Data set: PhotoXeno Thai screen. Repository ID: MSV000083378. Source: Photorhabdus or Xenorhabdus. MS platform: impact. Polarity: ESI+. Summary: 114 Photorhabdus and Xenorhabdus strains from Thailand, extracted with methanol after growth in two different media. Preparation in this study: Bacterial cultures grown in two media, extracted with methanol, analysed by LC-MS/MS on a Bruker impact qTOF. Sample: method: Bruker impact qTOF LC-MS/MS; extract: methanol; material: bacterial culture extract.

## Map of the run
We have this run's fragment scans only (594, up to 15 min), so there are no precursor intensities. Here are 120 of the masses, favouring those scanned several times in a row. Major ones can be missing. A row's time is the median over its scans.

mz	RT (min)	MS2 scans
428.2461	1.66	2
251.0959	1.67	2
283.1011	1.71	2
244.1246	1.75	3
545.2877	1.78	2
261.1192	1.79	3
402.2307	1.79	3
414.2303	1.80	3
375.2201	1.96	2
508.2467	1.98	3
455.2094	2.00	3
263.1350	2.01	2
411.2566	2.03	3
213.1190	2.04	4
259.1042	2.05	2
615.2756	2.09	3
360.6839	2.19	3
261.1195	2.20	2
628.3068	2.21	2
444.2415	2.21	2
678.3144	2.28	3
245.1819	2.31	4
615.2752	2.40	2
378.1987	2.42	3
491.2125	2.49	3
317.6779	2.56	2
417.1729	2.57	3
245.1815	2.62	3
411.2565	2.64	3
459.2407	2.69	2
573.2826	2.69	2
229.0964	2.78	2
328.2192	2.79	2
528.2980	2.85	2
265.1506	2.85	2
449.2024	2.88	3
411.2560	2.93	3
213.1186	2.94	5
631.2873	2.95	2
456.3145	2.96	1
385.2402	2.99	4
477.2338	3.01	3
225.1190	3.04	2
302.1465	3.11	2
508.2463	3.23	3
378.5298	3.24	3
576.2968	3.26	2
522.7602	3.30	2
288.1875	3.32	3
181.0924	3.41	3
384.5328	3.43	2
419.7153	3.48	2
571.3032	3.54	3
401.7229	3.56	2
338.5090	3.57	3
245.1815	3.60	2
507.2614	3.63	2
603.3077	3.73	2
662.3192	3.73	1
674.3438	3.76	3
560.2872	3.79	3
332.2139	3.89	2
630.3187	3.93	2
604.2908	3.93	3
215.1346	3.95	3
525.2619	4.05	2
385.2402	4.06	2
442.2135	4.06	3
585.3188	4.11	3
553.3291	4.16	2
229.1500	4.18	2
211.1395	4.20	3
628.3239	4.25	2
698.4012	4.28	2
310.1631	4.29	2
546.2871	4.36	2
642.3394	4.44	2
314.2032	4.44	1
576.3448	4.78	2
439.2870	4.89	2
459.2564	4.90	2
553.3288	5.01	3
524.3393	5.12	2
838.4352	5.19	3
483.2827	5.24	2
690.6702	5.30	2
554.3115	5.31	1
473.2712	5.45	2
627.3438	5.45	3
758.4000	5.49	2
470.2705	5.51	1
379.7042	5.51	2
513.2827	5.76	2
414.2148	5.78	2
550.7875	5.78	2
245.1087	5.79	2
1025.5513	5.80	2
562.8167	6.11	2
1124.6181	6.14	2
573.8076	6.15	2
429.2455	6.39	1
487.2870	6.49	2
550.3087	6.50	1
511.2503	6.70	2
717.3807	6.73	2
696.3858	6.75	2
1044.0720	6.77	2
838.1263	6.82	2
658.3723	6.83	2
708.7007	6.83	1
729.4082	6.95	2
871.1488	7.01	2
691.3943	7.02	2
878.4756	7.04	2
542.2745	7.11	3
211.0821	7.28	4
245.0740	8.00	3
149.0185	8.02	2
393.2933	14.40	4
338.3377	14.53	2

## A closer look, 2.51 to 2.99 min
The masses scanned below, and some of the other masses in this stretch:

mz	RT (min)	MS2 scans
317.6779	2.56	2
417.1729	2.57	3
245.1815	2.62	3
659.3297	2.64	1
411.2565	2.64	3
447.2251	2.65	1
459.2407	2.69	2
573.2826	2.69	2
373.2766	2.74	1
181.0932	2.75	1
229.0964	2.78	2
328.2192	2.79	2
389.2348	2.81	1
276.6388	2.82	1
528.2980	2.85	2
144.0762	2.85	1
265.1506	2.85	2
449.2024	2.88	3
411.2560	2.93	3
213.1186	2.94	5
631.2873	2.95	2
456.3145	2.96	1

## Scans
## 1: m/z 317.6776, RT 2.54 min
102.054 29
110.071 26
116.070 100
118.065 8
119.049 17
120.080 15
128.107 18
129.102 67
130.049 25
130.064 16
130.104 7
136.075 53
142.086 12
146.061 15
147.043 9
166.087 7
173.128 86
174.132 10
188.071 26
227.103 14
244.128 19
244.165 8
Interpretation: Fragments with one fitting formula: 116.070 C5H10NO2+, 102.054 C4H8NO2+. Formula: undetermined. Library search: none.

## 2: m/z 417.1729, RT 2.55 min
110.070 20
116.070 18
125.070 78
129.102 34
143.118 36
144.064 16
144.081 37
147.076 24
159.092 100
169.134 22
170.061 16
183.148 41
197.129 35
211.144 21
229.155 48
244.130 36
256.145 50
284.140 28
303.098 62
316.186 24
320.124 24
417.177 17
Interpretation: [M+H]+ of C20H24N4O6; a weak lead is O=C(O)CC(NC(=O)C(Cc1c[nH]c2ccccc12)NC(=O)C1CCCN1)C(=O)O or something close to it. A better scan would help confirm this. Confidence 0.51.
Peak assignments: 110.070 C5H8N3+; 116.070 C5H10NO2+; 125.070 C6H9N2O+; 143.118 C7H15N2O+; 144.064 C6H10NO3+; 144.081 C10H10N+; 147.076 C5H11N2O3+; 159.092 C10H11N2+; 169.134 C9H17N2O+; 170.061 C11H8NO+; 211.144 C11H19N2O2+; 256.145 C15H18N3O+; 284.140 C16H18N3O2+; 303.098 C15H15N2O5+; 320.124 C15H18N3O5+ (C5H7NO lost); 417.177 precursor
Ranked candidates for C20H24N4O6 [M+H]+: 0.39 O=C(O)CC(NC(=O)C(Cc1c[nH]c2ccccc12)NC(=O)C1CCCN1)C(=O)O; 0.61 something else

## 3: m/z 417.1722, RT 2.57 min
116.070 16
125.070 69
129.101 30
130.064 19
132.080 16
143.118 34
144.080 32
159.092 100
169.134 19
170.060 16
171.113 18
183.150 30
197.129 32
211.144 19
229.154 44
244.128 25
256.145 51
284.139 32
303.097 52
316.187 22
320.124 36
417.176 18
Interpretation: [M+H]+ of C20H24N4O6; probably O=C(O)CC(NC(=O)C(Cc1c[nH]c2ccccc12)NC(=O)C1CCCN1)C(=O)O or a near isomer. Confidence 0.70.
Peak assignments: 116.070 C5H10NO2+; 125.070 C6H9N2O+; 130.064 C9H8N+; 132.080 C9H10N+; 143.118 C7H15N2O+; 144.080 C10H10N+; 159.092 C10H11N2+; 169.134 C9H17N2O+; 170.060 C11H8NO+; 171.113 C8H15N2O2+; 197.129 C10H17N2O2+; 211.144 C11H19N2O2+; 256.145 C15H18N3O+; 284.139 C16H18N3O2+; 303.097 C15H15N2O5+; 320.124 C15H18N3O5+ (C5H7NO lost); 417.176 precursor

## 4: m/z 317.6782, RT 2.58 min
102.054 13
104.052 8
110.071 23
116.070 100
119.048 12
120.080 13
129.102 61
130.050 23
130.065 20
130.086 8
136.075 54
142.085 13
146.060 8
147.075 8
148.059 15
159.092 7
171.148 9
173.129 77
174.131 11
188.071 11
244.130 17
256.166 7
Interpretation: Fragments with one fitting formula: 116.070 C5H10NO2+, 102.054 C4H8NO2+. Formula: undetermined. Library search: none.

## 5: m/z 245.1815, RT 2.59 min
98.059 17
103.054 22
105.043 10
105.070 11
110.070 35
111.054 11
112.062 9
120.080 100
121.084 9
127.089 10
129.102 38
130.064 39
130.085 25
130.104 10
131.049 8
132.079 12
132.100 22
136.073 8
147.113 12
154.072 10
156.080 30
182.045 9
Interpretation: Formula candidates: C12H25N2O3+ 0.20. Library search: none.

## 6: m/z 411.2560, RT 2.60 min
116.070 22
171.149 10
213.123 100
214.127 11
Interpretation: [M+H]+ of C20H34N4O5; probably CC(C)C(N)C(=O)NC(C(=O)N1CCCC1C(=O)N1CCCC1C(=O)O)C(C)C or a near isomer. Confidence 0.78.
Peak assignments: 116.070 C5H10NO2+; 171.149 C9H19N2O+; 213.123 C10H17N2O3+

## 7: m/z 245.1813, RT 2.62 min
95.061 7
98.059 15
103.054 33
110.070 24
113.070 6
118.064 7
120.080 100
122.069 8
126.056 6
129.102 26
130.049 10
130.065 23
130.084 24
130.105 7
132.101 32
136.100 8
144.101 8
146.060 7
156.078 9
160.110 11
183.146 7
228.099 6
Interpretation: Formula: undetermined. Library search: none.

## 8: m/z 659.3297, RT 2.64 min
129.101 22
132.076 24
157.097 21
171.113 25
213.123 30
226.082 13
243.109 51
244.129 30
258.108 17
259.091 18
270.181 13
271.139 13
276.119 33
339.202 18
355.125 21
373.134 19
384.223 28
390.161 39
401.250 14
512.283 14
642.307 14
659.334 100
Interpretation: C27H47N8O11+; most likely C27H46N8O11 as [M+H]+. No structure assigned. Confidence 0.96. Likely class: Polypeptides.
Peak assignments: 132.076 C4H10N3O2+; 157.097 C7H13N2O2+; 171.113 C8H15N2O2+; 213.123 C10H17N2O3+; 373.134 C14H21N4O8+; 642.307 C27H44N7O11+ (NH3 lost); 659.334 precursor

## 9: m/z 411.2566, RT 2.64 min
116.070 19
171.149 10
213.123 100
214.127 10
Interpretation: [M+H]+ of C20H34N4O5; probably CC(C)C(N)C(=O)NC(C(=O)N1CCCC1C(=O)N1CCCC1C(=O)O)C(C)C or a near isomer. Confidence 0.78. Likely class: Polypeptides.
Peak assignments: 116.070 C5H10NO2+; 171.149 C9H19N2O+; 213.123 C10H17N2O3+

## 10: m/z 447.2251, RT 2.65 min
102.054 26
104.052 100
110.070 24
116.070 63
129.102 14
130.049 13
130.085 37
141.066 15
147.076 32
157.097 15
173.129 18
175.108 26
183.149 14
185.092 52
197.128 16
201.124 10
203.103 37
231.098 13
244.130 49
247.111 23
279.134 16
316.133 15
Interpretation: C19H35N4O6S+; most likely C19H34N4O6S as [M+H]+. No structure assigned. Confidence 0.94.
Peak assignments: 102.054 C4H8NO2+; 104.052 C4H10NS+; 110.070 C5H8N3+; 116.070 C5H10NO2+; 130.049 C5H8NO3+; 130.085 C6H12NO2+; 141.066 C6H9N2O2+; 147.076 C5H11N2O3+; 157.097 C7H13N2O2+; 173.129 C8H17N2O2+; 175.108 C7H15N2O3+; 185.092 C8H13N2O3+; 197.128 C10H17N2O2+; 203.103 C8H15N2O4+; 247.111 C10H19N2O3S+

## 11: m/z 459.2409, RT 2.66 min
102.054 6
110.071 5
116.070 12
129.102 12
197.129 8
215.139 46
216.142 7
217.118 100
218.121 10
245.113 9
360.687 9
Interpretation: C20H35N4O8+; most likely C20H34N4O8 as [M+H]+. No structure assigned. Confidence 0.90. Likely class: Polypeptides.
Peak assignments: 102.054 C4H8NO2+; 110.071 C5H8N3+; 116.070 C5H10NO2+; 197.129 C10H17N2O2+; 217.118 C9H17N2O4+
Ranked candidates for C20H34N4O8 [M+H]+: 0.16 CCC(C)C(NC(=O)C(N)CCC(=O)O)C(=O)N1CCCC1C(=O)NC(C(=O)O)C(C)O (in silico); 0.04 CC(C)CC(NC(=O)C(N)CCC(=O)O)C(=O)N1CCCC1C(=O)NC(C(=O)O)C(C)O (in silico); 0.80 something else

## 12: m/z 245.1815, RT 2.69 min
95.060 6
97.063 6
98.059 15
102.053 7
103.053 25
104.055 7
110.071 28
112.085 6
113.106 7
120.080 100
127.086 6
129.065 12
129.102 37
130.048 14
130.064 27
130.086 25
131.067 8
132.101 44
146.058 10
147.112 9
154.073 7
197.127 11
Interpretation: Fragments with one fitting formula: 113.106 C6H13N2+, 102.053 C4H8NO2+. Formula candidates: C12H25N2O3+ 0.29. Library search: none.

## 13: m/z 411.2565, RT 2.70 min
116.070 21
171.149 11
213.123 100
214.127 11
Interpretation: [M+H]+ of C20H34N4O5; probably CC(C)C(N)C(=O)NC(C(=O)N1CCCC1C(=O)N1CCCC1C(=O)O)C(C)C or a near isomer. Confidence 0.78.
Peak assignments: 116.070 C5H10NO2+; 171.149 C9H19N2O+; 213.123 C10H17N2O3+

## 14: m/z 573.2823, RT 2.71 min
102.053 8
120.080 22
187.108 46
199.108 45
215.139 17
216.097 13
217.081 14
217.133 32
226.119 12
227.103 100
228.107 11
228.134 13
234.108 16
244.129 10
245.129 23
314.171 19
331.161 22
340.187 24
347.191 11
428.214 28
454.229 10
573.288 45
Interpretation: C24H41N6O10+; most likely C24H40N6O10 as [M+H]+. No structure assigned. Confidence 0.89.
Peak assignments: 102.053 C4H8NO2+; 187.108 C8H15N2O3+; 199.108 C9H15N2O3+; 216.097 C8H14N3O4+; 217.133 C13H17N2O+; 454.229 C20H32N5O7+; 573.288 precursor

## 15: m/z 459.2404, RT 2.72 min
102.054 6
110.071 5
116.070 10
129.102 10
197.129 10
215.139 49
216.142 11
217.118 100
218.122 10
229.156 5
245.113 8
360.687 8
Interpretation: C20H35N4O8+; most likely C20H34N4O8 as [M+H]+. No structure assigned. Confidence 0.89. Likely class: Polypeptides.
Peak assignments: 102.054 C4H8NO2+; 110.071 C5H8N3+; 116.070 C5H10NO2+; 197.129 C10H17N2O2+; 217.118 C9H17N2O4+
Ranked candidates for C20H34N4O8 [M+H]+: 0.16 CCC(C)C(NC(=O)C(N)CCC(=O)O)C(=O)N1CCCC1C(=O)NC(C(=O)O)C(C)O (in silico); 0.04 CC(C)CC(NC(=O)C(N)CCC(=O)O)C(=O)N1CCCC1C(=O)NC(C(=O)O)C(C)O (in silico); 0.80 something else

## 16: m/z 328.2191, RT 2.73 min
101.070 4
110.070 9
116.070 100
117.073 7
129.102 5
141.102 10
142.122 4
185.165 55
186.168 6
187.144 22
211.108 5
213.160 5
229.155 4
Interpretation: C16H30N3O4+; most likely C16H29N3O4 as [M+H]+. No structure assigned. Confidence 0.96. Likely class: Carboxylic acids and derivatives.
Peak assignments: 101.070 C4H9N2O+; 110.070 C5H8N3+; 116.070 C5H10NO2+; 141.102 C7H13N2O+; 142.122 C8H16NO+; 185.165 C10H21N2O+; 187.144 C9H19N2O2+; 211.108 C10H15N2O3+; 213.160 C11H21N2O2+
Ranked candidates for C16H29N3O4 [M+H]+: 0.11 Val-Leu-Pro, CC(C)CC(NC(=O)C(N)C(C)C)C(=O)N1CCCC1C(=O)O; 0.10 Val-Ile-Pro, CCC(C)C(NC(=O)C(N)C(C)C)C(=O)N1CCCC1C(=O)O; 0.05 Ile-Val-Pro, CCC(C)C(N)C(=O)NC(C(=O)N1CCCC1C(=O)O)C(C)C; 0.74 something else

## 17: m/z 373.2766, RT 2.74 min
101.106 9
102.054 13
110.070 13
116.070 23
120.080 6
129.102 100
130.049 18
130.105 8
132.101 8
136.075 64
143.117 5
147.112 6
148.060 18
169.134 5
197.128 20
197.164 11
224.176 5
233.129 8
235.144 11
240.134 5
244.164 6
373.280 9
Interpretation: Fragments with one fitting formula: 116.070 C5H10NO2+, 102.054 C4H8NO2+, 101.106 C5H13N2+. Formula: undetermined. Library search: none.

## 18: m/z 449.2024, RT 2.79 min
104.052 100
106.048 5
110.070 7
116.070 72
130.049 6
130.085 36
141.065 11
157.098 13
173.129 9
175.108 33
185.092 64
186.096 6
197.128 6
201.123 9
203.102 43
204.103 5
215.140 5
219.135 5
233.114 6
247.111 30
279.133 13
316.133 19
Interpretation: [M+H]+ of C18H32N4O7S; a weak lead is CSCCC(NC(=O)C(NC(=O)C(N)C(C)O)C(C)O)C(=O)N1CCCC1C(=O)O or something close to it. Confidence 0.56. Likely class: Carboxylic acids and derivatives.
Peak assignments: 104.052 C4H10NS+; 106.048 C3H8NO3+; 110.070 C5H8N3+; 116.070 C5H10NO2+; 130.049 C5H8NO3+; 130.085 C6H12NO2+; 141.065 C6H9N2O2+; 157.098 C7H13N2O2+; 173.129 C8H17N2O2+; 175.108 C7H15N2O3+; 185.092 C8H13N2O3+; 197.128 C10H17N2O2+; 201.123 C9H17N2O3+; 203.102 C8H15N2O4+; 316.133 C13H22N3O4S+

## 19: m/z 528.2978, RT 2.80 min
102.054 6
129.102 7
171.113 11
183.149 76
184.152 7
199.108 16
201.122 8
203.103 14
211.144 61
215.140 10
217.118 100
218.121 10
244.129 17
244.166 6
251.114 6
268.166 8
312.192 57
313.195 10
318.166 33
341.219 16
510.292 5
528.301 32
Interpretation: C24H42N5O8+; most likely C24H41N5O8 as [M+H]+. No structure assigned. Confidence 0.96. Likely class: Polypeptides.
Peak assignments: 102.054 C4H8NO2+; 171.113 C8H15N2O2+; 199.108 C9H15N2O3+; 201.122 C9H17N2O3+; 203.103 C8H15N2O4+; 211.144 C11H19N2O2+; 217.118 C9H17N2O4+; 312.192 C15H26N3O4+; 510.292 C24H40N5O7+ (H2O lost); 528.301 precursor
Ranked candidates for C24H41N5O8 [M+H]+: 0.13 CC(C)CC(NC(=O)C1CCCN1)C(=O)NC(C(=O)N1CCCC1C(=O)NC(C(=O)O)C(C)O)C(C)O (in silico); 0.05 CCC(C)C(NC(=O)C1CCCN1)C(=O)NC(C(=O)N1CCCC1C(=O)NC(C(=O)O)C(C)O)C(C)O (in silico); 0.82 something else

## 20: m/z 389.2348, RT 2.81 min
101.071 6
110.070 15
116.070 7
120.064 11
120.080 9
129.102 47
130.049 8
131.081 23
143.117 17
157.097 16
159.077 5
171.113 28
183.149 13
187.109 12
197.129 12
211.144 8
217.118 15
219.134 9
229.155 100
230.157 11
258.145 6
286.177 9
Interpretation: Fragments with one fitting formula: 120.064 C4H10NO3+, 116.070 C5H10NO2+, 101.071 C4H9N2O+. Formula: undetermined. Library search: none.

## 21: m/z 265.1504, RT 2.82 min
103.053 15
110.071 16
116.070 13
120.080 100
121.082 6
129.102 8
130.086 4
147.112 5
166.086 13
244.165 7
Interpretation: C14H21N2O3+; most likely C14H20N2O3 as [M+H]+. No structure assigned. Confidence 0.94. Likely class: Carboxylic acids and derivatives.
Peak assignments: 103.053 C8H7+; 116.070 C5H10NO2+; 130.086 C6H12NO2+; 147.112 C6H15N2O2+; 166.086 C9H12NO2+ (C5H9NO lost)

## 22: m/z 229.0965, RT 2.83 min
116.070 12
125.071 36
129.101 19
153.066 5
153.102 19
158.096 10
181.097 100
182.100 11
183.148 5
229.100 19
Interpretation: [M+H]+ of C10H16N2O2S; a weak lead is cyclo(methionylpropyl), CSCCC1NC(=O)C2CCCN2C1=O or something close to it. Confidence 0.55.
Peak assignments: 116.070 C5H10NO2+; 125.071 C6H9N2O+; 153.066 C7H9N2O2+ (C3H8S lost); 153.102 C8H13N2O+ (C2H4OS lost); 181.097 C9H13N2O2+ (CH4S lost); 229.100 precursor

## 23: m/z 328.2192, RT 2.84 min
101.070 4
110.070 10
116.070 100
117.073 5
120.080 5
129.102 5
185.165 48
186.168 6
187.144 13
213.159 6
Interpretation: C16H30N3O4+; most likely C16H29N3O4 as [M+H]+. No structure assigned. Confidence 0.98. Likely class: Carboxylic acids and derivatives.
Peak assignments: 101.070 C4H9N2O+; 110.070 C5H8N3+; 116.070 C5H10NO2+; 185.165 C10H21N2O+; 187.144 C9H19N2O2+; 213.159 C11H21N2O2+
Ranked candidates for C16H29N3O4 [M+H]+: 0.11 Val-Leu-Pro, CC(C)CC(NC(=O)C(N)C(C)C)C(=O)N1CCCC1C(=O)O; 0.10 Val-Ile-Pro, CCC(C)C(NC(=O)C(N)C(C)C)C(=O)N1CCCC1C(=O)O; 0.05 Ile-Val-Pro, CCC(C)C(N)C(=O)NC(C(=O)N1CCCC1C(=O)O)C(C)C; 0.74 something else

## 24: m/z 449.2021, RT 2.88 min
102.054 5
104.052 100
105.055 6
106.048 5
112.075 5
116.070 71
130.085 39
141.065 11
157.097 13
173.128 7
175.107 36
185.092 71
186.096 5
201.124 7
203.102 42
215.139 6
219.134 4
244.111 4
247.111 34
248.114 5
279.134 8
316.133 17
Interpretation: [M+H]+ of C18H32N4O7S; a weak lead is CSCCC(NC(=O)C(NC(=O)C(N)C(C)O)C(C)O)C(=O)N1CCCC1C(=O)O or something close to it. Confidence 0.58.
Peak assignments: 102.054 C4H8NO2+; 104.052 C4H10NS+; 112.075 C6H10NO+; 116.070 C5H10NO2+; 130.085 C6H12NO2+; 141.065 C6H9N2O2+; 157.097 C7H13N2O2+; 173.128 C8H17N2O2+; 175.107 C7H15N2O3+; 185.092 C8H13N2O3+; 201.124 C9H17N2O3+; 203.102 C8H15N2O4+; 219.134 C9H19N2O4+; 316.133 C13H22N3O4S+

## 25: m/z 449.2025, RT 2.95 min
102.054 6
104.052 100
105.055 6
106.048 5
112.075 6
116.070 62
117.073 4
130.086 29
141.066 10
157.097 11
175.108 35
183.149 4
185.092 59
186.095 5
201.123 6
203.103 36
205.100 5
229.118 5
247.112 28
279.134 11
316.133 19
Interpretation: [M+H]+ of C18H32N4O7S; a weak lead is CSCCC(NC(=O)C(NC(=O)C(N)C(C)O)C(C)O)C(=O)N1CCCC1C(=O)O or something close to it. Confidence 0.58.
Peak assignments: 102.054 C4H8NO2+; 104.052 C4H10NS+; 106.048 C3H8NO3+; 112.075 C6H10NO+; 116.070 C5H10NO2+; 130.086 C6H12NO2+; 141.066 C6H9N2O2+; 157.097 C7H13N2O2+; 175.108 C7H15N2O3+; 185.092 C8H13N2O3+; 201.123 C9H17N2O3+; 229.118 C10H17N2O4+; 316.133 C13H22N3O4S+

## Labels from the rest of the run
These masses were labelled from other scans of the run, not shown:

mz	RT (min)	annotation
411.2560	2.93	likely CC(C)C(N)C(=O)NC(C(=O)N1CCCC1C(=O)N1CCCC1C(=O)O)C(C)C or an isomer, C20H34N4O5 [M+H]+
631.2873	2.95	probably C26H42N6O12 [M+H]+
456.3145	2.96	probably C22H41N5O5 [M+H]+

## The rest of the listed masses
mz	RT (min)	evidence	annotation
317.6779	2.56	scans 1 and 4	no label
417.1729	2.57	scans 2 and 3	likely O=C(O)CC(NC(=O)C(Cc1c[nH]c2ccccc12)NC(=O)C1CCCN1)C(=O)O or an isomer, C20H24N4O6 [M+H]+
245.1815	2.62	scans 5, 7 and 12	no label
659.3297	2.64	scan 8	probably C27H46N8O11 [M+H]+
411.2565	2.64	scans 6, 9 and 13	likely CC(C)C(N)C(=O)NC(C(=O)N1CCCC1C(=O)N1CCCC1C(=O)O)C(C)C or an isomer, C20H34N4O5 [M+H]+
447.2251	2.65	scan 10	probably C19H34N4O6S [M+H]+
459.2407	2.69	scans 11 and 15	probably C20H34N4O8 [M+H]+
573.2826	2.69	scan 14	probably C24H40N6O10 [M+H]+
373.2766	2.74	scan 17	no label
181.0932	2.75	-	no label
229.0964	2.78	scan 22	tentatively cyclo(methionylpropyl) or an isomer, C10H16N2O2S [M+H]+
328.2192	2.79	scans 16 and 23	probably C16H29N3O4 [M+H]+
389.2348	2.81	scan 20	no label
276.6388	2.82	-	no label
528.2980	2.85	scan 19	probably C24H41N5O8 [M+H]+
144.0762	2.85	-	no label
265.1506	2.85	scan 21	probably C14H20N2O3 [M+H]+
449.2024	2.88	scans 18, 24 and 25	tentatively CSCCC(NC(=O)C(NC(=O)C(N)C(C)O)C(C)O)C(=O)N1CCCC1C(=O)O or an isomer, C18H32N4O7S [M+H]+
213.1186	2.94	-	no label